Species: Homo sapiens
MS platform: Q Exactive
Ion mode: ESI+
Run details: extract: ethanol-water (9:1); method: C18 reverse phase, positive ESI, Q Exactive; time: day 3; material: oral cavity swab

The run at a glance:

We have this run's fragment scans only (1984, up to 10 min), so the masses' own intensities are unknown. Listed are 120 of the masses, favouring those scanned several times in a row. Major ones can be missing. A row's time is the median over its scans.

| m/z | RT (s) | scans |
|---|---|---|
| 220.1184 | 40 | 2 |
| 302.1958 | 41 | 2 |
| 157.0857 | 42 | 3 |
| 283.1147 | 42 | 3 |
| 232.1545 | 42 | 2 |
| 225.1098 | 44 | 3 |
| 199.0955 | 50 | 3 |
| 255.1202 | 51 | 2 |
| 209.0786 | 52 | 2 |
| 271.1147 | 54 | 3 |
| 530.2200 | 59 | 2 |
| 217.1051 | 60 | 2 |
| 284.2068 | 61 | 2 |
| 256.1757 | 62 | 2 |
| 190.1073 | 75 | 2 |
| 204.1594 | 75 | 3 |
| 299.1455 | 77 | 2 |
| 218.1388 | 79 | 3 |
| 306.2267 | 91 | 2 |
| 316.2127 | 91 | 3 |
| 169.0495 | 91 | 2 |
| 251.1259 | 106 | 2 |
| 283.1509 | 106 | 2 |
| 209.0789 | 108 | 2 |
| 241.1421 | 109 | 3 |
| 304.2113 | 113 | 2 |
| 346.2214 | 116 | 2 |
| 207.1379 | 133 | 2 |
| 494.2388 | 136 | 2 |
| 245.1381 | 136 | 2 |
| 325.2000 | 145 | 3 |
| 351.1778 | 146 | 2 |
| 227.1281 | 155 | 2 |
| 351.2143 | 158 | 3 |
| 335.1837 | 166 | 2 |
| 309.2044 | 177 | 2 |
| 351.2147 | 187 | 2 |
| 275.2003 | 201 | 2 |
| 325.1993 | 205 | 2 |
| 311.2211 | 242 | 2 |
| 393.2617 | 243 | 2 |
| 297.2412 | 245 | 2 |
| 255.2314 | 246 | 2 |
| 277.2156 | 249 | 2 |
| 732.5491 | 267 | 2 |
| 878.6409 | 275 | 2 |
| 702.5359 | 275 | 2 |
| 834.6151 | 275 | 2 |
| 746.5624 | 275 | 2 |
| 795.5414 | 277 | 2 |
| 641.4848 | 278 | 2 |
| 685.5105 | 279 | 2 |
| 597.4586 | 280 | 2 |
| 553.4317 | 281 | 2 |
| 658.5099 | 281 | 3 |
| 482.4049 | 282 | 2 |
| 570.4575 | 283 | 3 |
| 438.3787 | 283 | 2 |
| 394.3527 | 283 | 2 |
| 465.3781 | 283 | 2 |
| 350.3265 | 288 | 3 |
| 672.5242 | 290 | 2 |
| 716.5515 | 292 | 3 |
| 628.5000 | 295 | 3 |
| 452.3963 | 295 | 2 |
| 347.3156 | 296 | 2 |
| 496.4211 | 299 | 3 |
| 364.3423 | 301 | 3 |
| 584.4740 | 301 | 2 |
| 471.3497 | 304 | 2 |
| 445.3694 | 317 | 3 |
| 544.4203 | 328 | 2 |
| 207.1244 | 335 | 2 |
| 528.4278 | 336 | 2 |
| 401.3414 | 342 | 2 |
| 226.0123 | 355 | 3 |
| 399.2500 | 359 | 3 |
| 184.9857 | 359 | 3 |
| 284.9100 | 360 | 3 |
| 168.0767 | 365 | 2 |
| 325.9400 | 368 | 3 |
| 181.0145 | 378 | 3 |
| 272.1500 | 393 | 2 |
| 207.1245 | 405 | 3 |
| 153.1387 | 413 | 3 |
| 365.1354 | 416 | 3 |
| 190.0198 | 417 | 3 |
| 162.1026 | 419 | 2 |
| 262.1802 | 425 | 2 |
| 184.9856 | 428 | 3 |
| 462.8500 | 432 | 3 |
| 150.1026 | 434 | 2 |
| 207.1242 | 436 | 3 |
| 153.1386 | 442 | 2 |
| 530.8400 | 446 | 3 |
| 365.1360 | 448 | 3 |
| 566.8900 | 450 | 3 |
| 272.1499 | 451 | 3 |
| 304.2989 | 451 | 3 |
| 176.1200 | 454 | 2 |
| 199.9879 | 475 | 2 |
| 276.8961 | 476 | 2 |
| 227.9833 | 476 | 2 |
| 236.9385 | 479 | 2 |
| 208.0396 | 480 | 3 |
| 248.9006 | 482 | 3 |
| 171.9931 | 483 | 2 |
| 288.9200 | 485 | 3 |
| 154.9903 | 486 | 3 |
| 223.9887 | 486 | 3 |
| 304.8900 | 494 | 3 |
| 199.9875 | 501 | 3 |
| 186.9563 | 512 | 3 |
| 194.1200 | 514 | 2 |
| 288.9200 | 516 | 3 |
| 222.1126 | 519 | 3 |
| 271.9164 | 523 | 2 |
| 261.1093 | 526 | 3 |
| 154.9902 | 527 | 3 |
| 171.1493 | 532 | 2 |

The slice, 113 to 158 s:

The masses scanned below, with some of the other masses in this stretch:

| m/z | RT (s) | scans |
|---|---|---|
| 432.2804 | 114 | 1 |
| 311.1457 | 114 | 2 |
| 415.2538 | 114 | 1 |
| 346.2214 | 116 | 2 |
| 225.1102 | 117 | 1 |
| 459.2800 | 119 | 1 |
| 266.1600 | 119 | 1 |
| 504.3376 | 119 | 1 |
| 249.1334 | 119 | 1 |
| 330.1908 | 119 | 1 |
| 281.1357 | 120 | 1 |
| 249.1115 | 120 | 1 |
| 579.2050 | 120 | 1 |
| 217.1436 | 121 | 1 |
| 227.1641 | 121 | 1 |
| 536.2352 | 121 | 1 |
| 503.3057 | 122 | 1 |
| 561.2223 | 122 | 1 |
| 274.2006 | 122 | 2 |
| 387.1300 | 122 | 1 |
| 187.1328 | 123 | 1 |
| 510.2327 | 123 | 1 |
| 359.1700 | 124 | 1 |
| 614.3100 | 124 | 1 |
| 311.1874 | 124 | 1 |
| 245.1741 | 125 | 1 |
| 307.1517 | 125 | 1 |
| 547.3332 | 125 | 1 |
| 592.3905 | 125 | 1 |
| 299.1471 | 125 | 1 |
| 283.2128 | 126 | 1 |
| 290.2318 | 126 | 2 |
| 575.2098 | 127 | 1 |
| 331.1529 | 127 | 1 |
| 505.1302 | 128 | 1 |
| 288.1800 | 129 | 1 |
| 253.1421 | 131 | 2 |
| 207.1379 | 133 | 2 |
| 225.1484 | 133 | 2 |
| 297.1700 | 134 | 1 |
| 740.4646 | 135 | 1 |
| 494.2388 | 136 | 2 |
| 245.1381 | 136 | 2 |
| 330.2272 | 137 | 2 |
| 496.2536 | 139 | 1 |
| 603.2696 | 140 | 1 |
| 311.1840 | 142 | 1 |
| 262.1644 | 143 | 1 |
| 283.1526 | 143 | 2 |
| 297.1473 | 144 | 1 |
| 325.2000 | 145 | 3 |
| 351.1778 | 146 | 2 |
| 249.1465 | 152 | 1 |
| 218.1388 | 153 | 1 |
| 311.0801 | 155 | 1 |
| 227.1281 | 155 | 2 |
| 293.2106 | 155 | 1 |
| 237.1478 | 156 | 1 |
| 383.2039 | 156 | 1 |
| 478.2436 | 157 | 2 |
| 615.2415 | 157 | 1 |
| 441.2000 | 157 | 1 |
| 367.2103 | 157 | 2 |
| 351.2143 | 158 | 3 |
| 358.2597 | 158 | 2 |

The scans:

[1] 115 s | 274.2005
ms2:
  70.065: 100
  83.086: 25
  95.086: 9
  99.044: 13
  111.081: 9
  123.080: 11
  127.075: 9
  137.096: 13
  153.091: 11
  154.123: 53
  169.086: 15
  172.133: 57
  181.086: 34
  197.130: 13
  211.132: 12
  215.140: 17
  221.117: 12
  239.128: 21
C14H28NO4+; most likely C14H27NO4 as [M+H]+. No structure assigned.
Peaks:
  70.065 = C4H8N+
  83.086 = C6H11+
  95.086 = C7H11+
  99.044 = C5H7O2+
  111.081 = C7H11O+
  123.080 = C8H11O+
  127.075 = C7H11O2+
  137.096 = C9H13O+
  154.123 = C9H16NO+
  172.133 = C9H18NO2+
  211.132 = C12H19O3+

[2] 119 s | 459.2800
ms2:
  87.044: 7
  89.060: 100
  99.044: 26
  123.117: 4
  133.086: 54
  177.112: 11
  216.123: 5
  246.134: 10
Likely decaethylene glycol, OCCOCCOCCOCCOCCOCCOCCOCCOCCOCCO (C20H42O11, [M+H]+).
Candidates for C20H42O11 [M+H]+, with the chance of each:
  decaethylene glycol, OCCOCCOCCOCCOCCOCCOCCOCCOCCOCCO: 75%
  other: 25%
Peaks:
  87.044 = C4H7O2+
  89.060 = C4H9O2+ from *CCOCCO
  99.044 = C5H7O2+
  123.117 = C9H15+
  133.086 = C6H13O3+ from *CCOCCOCCO
  177.112 = C8H17O4+ from *CCOCCOCCOCCO

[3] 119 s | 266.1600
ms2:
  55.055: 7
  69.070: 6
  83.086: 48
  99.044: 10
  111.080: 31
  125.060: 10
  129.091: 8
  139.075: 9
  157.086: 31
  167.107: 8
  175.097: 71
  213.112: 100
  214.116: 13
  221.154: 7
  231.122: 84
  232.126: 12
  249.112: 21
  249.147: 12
A weak lead: MG 8:1;O2, C11H20O6, [M+NH4]+.
Peaks:
  55.055 = C4H7+
  69.070 = C5H9+
  83.086 = C6H11+
  99.044 = C5H7O2+
  111.080 = C7H11O+
  125.060 = C7H9O2+
  129.091 = C7H13O2+
  139.075 = C8H11O2+
  157.086 = C8H13O3+
  167.107 = C10H15O2+
  175.097 = C8H15O4+
  213.112 = C11H17O4+
  231.122 = C11H19O5+

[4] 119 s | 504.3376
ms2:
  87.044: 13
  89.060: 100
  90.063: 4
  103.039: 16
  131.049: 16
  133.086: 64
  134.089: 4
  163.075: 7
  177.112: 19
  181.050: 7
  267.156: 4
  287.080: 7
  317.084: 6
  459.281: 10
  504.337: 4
[M+NH4]+ of C22H46O11; best candidate, uncertain: CCOCCOCCOCCOCCOCCOCCOCCOCCOCCOCCO.
Candidates for C22H46O11 [M+NH4]+, with the chance of each:
  CCOCCOCCOCCOCCOCCOCCOCCOCCOCCOCCO: 61%
  OCCOCCOCCOCCOCCCCOCCOCCOCCOCCOCCO: 3%
  other: 36%
Peaks:
  87.044 = C4H7O2+
  89.060 = C4H9O2+
  103.039 = C4H7O3+
  131.049 = C9H7O+
  133.086 = C6H13O3+
  163.075 = C10H11O2+
  177.112 = C8H17O4+
  181.050 = C9H9O4+
  459.281 = C20H43O11+
  504.337 = C22H50NO11+ (precursor)

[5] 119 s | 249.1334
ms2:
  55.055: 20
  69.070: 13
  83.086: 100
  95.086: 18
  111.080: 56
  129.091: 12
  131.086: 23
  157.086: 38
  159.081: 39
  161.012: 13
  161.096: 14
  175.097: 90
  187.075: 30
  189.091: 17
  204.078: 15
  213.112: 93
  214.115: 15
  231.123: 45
Comes out with scan 3, and the two masses fit one molecule, C11H20O6, as [M+NH4]+ there and [M+H]+ here. A weak lead: MG 8:1;O2, C11H20O6, [M+H]+.
Peaks:
  55.055 = C4H7+
  69.070 = C5H9+
  83.086 = C6H11+
  95.086 = C7H11+
  111.080 = C7H11O+
  129.091 = C7H13O2+
  131.086 = C10H11+
  157.086 = C8H13O3+
  159.081 = C11H11O+
  175.097 = C8H15O4+
  213.112 = C11H17O4+
  231.123 = C11H19O5+

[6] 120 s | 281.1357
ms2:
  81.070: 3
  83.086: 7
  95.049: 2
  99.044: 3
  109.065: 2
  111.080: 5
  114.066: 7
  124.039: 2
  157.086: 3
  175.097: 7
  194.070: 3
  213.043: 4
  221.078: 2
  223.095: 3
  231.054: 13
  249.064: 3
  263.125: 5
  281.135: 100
C13H22NaO5+; most likely C13H22O5 as [M+Na]+. No structure assigned. A better scan would help confirm this.
Peaks:
  81.070 = C6H9+
  83.086 = C6H11+
  95.049 = C6H7O+
  99.044 = C5H7O2+
  109.065 = C7H9O+
  111.080 = C7H11O+
  157.086 = C8H13O3+
  175.097 = C8H15O4+
  221.078 = C10H14NaO4+
  263.125 = C13H20NaO4+
  281.135 = C13H22NaO5+ (precursor)

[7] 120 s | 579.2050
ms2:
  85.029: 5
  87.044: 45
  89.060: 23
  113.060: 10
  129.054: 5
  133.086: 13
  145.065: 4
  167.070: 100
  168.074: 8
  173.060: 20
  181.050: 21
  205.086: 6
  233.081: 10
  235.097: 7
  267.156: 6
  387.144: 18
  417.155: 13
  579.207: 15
Tentative composition C28H35O13+.
Peaks:
  85.029 = C4H5O2+
  87.044 = C4H7O2+
  89.060 = C4H9O2+
  113.060 = C6H9O2+
  129.054 = C6H9O3+
  133.086 = C6H13O3+
  145.065 = C10H9O+
  167.070 = C9H11O3+
  173.060 = C11H9O2+
  181.050 = C9H9O4+
  205.086 = C12H13O3+
  233.081 = C13H13O4+
  235.097 = C13H15O4+
  387.144 = C21H23O7+
  417.155 = C22H25O8+
  579.207 = C28H35O13+ (precursor)

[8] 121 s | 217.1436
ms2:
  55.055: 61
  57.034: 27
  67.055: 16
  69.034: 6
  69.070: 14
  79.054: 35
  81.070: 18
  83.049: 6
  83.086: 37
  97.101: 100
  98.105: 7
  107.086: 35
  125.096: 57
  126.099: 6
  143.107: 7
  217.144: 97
A weak lead: MG 8:0;O, C11H22O5, [M+H-H2O]+.
Peaks:
  55.055 = C4H7+
  57.034 = C3H5O+
  67.055 = C5H7+
  69.034 = C4H5O+
  69.070 = C5H9+
  79.054 = C6H7+
  81.070 = C6H9+
  83.049 = C5H7O+
  83.086 = C6H11+
  97.101 = C7H13+
  107.086 = C8H11+
  125.096 = C8H13O+
  143.107 = C8H15O2+
  217.144 = C11H21O4+ (precursor)

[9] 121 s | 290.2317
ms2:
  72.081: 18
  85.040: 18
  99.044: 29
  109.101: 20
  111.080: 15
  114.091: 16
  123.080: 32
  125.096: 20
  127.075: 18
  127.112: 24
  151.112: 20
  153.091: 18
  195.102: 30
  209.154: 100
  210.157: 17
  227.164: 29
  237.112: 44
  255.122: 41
Tentative composition C15H32NO4+.
Peaks:
  99.044 = C5H7O2+
  109.101 = C8H13+
  111.080 = C7H11O+
  123.080 = C8H11O+
  125.096 = C8H13O+
  127.075 = C7H11O2+
  127.112 = C8H15O+
  151.112 = C10H15O+
  153.091 = C9H13O2+
  209.154 = C13H21O2+
  227.164 = C13H23O3+

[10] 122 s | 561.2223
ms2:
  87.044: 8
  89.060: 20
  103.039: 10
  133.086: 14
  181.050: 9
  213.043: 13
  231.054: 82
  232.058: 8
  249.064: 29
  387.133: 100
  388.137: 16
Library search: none. No formula scored well. Low-mass fragments fit 103.039 C4H7O3+, 89.060 C4H9O2+, 87.044 C4H7O2+. Commonly read as 89.060 (polyethylene glycol unit), though other structures fit.

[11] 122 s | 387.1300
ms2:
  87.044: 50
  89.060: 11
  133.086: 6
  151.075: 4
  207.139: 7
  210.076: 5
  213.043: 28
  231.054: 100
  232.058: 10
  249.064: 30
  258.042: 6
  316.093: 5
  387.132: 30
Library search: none. Tentative formulas, best first: C18H19N4O6+ 0.66. The first would be C18H18N4O6 as [M+H]+. Under C18H19N4O6+: fragment formulas: 316.093 C15H14N3O5+, 249.064 C15H9N2O2+, 210.076 C10H12NO4+, 151.075 C9H11O2+, 133.086 C6H13O3+, 89.060 C4H9O2+, 87.044 C4H7O2+.

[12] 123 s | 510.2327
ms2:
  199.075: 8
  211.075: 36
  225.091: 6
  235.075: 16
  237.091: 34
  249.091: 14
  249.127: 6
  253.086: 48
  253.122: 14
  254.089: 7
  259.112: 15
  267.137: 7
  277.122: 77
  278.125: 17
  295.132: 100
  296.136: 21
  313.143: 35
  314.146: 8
C25H36NO10+; most likely C25H32O10 as [M+NH4]+. No structure assigned.
Peaks:
  199.075 = C13H11O2+
  211.075 = C14H11O2+
  225.091 = C15H13O2+
  235.075 = C16H11O2+
  237.091 = C16H13O2+
  249.091 = C17H13O2+
  249.127 = C18H17O+
  253.086 = C16H13O3+
  253.122 = C17H17O2+
  259.112 = C19H15O+
  267.137 = C18H19O2+
  277.122 = C19H17O2+
  313.143 = C19H21O4+

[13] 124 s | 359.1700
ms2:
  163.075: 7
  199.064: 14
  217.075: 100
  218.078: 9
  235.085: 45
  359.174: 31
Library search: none. Tentative formulas, best first: C18H23N4O4+ 0.08.

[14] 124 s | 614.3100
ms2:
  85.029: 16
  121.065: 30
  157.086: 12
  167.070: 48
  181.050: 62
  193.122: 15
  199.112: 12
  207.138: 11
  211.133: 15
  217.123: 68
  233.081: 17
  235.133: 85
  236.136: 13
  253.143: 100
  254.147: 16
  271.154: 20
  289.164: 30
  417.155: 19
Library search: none. Tentative formulas, best first: C37H44NO7+ 0.16. Low-mass fragments fit 85.029 C4H5O2+.

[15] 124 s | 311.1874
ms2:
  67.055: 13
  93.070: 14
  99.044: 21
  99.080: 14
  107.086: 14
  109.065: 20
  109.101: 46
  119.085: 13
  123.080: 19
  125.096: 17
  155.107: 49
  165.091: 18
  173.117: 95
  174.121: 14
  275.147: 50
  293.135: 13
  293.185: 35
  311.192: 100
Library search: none. No formula scored well. Low-mass fragments fit 119.085 C9H11+, 109.101 C8H13+, 107.086 C8H11+, 93.070 C7H9+, 67.055 C5H7+.

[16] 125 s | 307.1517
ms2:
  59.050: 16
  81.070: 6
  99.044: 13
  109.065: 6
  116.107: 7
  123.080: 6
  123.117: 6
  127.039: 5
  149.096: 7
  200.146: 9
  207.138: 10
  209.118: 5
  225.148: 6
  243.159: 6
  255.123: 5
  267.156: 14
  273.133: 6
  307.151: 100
C15H24NaO5+; most likely C15H24O5 as [M+Na]+. No structure assigned. A better scan would help confirm this.
Peaks:
  59.050 = C3H7O+
  81.070 = C6H9+
  99.044 = C5H7O2+
  109.065 = C7H9O+
  123.080 = C8H11O+
  123.117 = C9H15+
  127.039 = C6H7O3+
  149.096 = C10H13O+
  207.138 = C13H19O2+
  209.118 = C12H17O3+
  225.148 = C13H21O3+
  243.159 = C13H23O4+
  255.123 = C13H19O5+
  307.151 = C15H24NaO5+ (precursor)

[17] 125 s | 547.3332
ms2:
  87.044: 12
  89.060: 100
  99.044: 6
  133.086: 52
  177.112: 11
Likely dodecaethylene glycol, OCCOCCOCCOCCOCCOCCOCCOCCOCCOCCOCCOCCO (C24H50O13, [M+H]+).
Candidates for C24H50O13 [M+H]+, with the chance of each:
  dodecaethylene glycol, OCCOCCOCCOCCOCCOCCOCCOCCOCCOCCOCCOCCO: 84%
  other: 16%
Peaks:
  87.044 = C4H7O2+
  89.060 = C4H9O2+ from *CCOCCO
  99.044 = C5H7O2+
  133.086 = C6H13O3+ from *CCOCCOCCO
  177.112 = C8H17O4+ from *CCOCCOCCOCCO

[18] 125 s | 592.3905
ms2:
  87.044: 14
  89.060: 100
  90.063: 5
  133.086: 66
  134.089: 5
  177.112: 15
C26H58NO13+; most likely C26H54O13 as [M+NH4]+. No structure assigned.
Candidates for C26H54O13 [M+NH4]+, with the chance of each:
  CCOCCOCCOCCOCCOCCOCCOCCOCCOCCOCCOCCOCCO: 43%
  OCCOCCOCCOCCOCCOCCCCOCCOCCOCCOCCOCCOCCO: 5%
  other: 52%
Peaks:
  87.044 = C4H7O2+
  89.060 = C4H9O2+
  133.086 = C6H13O3+
  177.112 = C8H17O4+

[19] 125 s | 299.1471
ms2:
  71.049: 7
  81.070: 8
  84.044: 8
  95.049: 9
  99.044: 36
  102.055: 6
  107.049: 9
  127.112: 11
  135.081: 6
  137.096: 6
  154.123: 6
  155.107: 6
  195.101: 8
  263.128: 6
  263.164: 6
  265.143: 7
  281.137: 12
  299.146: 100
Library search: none. No formula scored well. Neutral losses: H2O to 281.137, 2 H2O to 263.128, C6H10O5 to 137.096. Low-mass fragments fit 102.055 C4H8NO2+, 84.044 C4H6NO+, 81.070 C6H9+. Commonly read as 84.044 (glutamate or glutamine fragment), though other structures fit.

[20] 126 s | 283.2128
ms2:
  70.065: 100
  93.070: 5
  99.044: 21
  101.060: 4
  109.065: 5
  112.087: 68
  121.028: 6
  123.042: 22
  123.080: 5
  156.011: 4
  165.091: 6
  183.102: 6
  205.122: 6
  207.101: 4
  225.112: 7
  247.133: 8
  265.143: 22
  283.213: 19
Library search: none. Tentative formulas, best first: C14H27N4O2+ 0.16. Low-mass fragments fit 70.065 C4H8N+. Commonly read as 70.065 (proline immonium), though other structures fit.

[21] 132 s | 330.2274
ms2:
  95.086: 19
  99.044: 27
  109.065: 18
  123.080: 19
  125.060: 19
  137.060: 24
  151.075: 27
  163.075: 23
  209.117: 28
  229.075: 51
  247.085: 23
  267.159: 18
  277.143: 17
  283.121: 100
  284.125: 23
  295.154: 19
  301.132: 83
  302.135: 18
Tentative composition C17H32NO5+. A better scan would help confirm this.
Peaks:
  95.086 = C7H11+
  99.044 = C5H7O2+
  109.065 = C7H9O+
  123.080 = C8H11O+
  125.060 = C7H9O2+
  137.060 = C8H9O2+
  151.075 = C9H11O2+
  163.075 = C10H11O2+
  267.159 = C15H23O4+

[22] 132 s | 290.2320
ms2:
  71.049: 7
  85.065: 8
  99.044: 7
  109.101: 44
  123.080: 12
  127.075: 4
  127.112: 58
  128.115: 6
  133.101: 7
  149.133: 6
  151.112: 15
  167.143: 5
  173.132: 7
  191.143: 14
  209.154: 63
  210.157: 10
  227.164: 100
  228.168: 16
C15H32NO4+; most likely C15H28O4 as [M+NH4]+. No structure assigned.
Peaks:
  71.049 = C4H7O+
  85.065 = C5H9O+
  99.044 = C5H7O2+
  109.101 = C8H13+
  123.080 = C8H11O+
  127.075 = C7H11O2+
  127.112 = C8H15O+
  133.101 = C10H13+
  149.133 = C11H17+
  151.112 = C10H15O+
  173.132 = C13H17+
  191.143 = C13H19O+
  209.154 = C13H21O2+
  227.164 = C13H23O3+

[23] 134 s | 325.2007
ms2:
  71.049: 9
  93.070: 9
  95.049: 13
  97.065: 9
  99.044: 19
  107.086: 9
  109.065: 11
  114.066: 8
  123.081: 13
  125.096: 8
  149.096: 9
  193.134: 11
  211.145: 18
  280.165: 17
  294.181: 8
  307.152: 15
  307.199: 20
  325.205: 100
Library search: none. No formula scored well. Low-mass fragments fit 107.086 C8H11+, 93.070 C7H9+.

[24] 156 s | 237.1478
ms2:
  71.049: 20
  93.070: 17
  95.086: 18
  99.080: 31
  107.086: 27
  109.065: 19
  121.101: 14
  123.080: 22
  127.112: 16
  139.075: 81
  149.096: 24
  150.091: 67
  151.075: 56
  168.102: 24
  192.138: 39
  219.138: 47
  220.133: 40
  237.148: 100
C14H21O3+; most likely C14H20O3 as [M+H]+. No structure assigned.
Peaks:
  71.049 = C4H7O+
  93.070 = C7H9+
  95.086 = C7H11+
  99.080 = C6H11O+
  107.086 = C8H11+
  109.065 = C7H9O+
  121.101 = C9H13+
  123.080 = C8H11O+
  127.112 = C8H15O+
  139.075 = C8H11O2+
  149.096 = C10H13O+
  151.075 = C9H11O2+
  219.138 = C14H19O2+
  237.148 = C14H21O3+ (precursor)

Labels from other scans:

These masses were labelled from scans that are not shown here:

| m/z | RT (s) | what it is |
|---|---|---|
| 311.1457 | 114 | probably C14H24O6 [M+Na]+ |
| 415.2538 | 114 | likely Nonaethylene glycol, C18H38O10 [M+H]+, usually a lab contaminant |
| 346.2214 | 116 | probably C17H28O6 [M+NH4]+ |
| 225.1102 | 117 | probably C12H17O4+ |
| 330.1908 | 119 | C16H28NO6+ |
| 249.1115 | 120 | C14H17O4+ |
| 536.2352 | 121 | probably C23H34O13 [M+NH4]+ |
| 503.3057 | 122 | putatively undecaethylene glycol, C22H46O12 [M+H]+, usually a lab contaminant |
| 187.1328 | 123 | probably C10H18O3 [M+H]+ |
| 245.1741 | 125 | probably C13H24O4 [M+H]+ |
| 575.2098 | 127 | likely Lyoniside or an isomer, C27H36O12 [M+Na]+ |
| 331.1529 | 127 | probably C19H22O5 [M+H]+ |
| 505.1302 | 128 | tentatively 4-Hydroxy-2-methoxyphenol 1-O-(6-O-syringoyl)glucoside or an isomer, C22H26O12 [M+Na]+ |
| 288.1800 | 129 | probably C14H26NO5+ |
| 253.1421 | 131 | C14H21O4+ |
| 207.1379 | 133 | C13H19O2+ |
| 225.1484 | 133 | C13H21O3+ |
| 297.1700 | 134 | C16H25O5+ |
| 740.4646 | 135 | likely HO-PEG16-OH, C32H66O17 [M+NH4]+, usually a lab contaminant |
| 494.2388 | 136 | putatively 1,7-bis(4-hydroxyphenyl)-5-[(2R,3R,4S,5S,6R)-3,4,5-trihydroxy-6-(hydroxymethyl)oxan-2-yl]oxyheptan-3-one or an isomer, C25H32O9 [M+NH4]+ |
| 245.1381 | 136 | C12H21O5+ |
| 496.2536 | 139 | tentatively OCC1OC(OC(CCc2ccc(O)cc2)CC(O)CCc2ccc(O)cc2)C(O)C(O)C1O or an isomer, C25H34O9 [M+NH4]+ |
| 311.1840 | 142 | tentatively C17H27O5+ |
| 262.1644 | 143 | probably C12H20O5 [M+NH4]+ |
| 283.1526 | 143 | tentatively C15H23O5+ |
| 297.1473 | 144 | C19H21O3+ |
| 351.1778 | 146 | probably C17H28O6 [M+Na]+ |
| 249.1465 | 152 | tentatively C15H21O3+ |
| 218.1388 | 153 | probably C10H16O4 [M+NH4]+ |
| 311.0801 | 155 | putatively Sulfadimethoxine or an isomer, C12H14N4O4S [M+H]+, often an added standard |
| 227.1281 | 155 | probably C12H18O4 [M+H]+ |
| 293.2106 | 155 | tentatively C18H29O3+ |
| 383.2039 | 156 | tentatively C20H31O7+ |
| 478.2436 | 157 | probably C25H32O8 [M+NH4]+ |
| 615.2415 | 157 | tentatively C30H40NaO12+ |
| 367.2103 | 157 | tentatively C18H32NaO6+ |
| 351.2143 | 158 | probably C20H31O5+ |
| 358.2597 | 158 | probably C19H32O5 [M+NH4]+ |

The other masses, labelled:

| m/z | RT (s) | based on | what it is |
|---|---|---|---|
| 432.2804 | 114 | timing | probably [M+NH4]+ of the molecule that gives 415.2538 (likely Nonaethylene glycol), usually a lab contaminant |
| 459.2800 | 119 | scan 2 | likely decaethylene glycol, C20H42O11 [M+H]+, usually a lab contaminant |
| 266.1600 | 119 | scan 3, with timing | probably [M+NH4]+ of the molecule that gives 249.1334 (tentatively MG 8:1;O2) |
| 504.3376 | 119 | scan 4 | tentatively CCOCCOCCOCCOCCOCCOCCOCCOCCOCCOCCO, C22H46O11 [M+NH4]+, usually a lab contaminant |
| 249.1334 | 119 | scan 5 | tentatively MG 8:1;O2, C11H20O6 [M+H]+ |
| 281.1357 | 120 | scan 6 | probably C13H22O5 [M+Na]+ |
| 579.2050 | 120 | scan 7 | tentatively C28H35O13+ |
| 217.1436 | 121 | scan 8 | tentatively MG 8:0;O, C11H22O5 [M+H-H2O]+ |
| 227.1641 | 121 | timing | probably [M+H-H2O]+ of the molecule that gives 245.1741 (C13H24O4) |
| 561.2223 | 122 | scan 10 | unassigned |
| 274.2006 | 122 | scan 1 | probably C14H27NO4 [M+H]+ |
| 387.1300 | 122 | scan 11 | unassigned |
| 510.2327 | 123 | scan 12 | probably C25H32O10 [M+NH4]+ |
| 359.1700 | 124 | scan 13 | unassigned |
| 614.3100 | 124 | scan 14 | unassigned |
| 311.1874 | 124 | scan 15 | unassigned |
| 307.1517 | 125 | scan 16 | probably C15H24O5 [M+Na]+ |
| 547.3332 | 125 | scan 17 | likely dodecaethylene glycol, C24H50O13 [M+H]+, usually a lab contaminant |
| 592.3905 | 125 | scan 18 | probably C26H54O13 [M+NH4]+, in a PEG-type series, so probably a contaminant |
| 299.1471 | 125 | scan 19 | unassigned |
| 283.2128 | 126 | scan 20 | unassigned |
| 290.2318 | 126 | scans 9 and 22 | probably C15H28O4 [M+NH4]+ |
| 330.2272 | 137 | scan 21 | tentatively C17H32NO5+ |
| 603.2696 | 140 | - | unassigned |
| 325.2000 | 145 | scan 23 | unassigned |
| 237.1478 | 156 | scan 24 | probably C14H20O3 [M+H]+ |
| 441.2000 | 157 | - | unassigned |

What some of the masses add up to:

- At 114 s, 2 masses probably come from one molecule, likely Nonaethylene glycol (C18H38O10), usually a lab contaminant: 415.2538 [M+H]+ and 432.2804 [M+NH4]+.
- At 119 s, 2 masses probably come from one molecule, tentatively MG 8:1;O2 (C11H20O6): 249.1334 [M+H]+ and 266.1600 [M+NH4]+.
- At 125 s, 2 masses probably come from one molecule, C13H24O4: 245.1741 [M+H]+ and 227.1641 [M+H-H2O]+.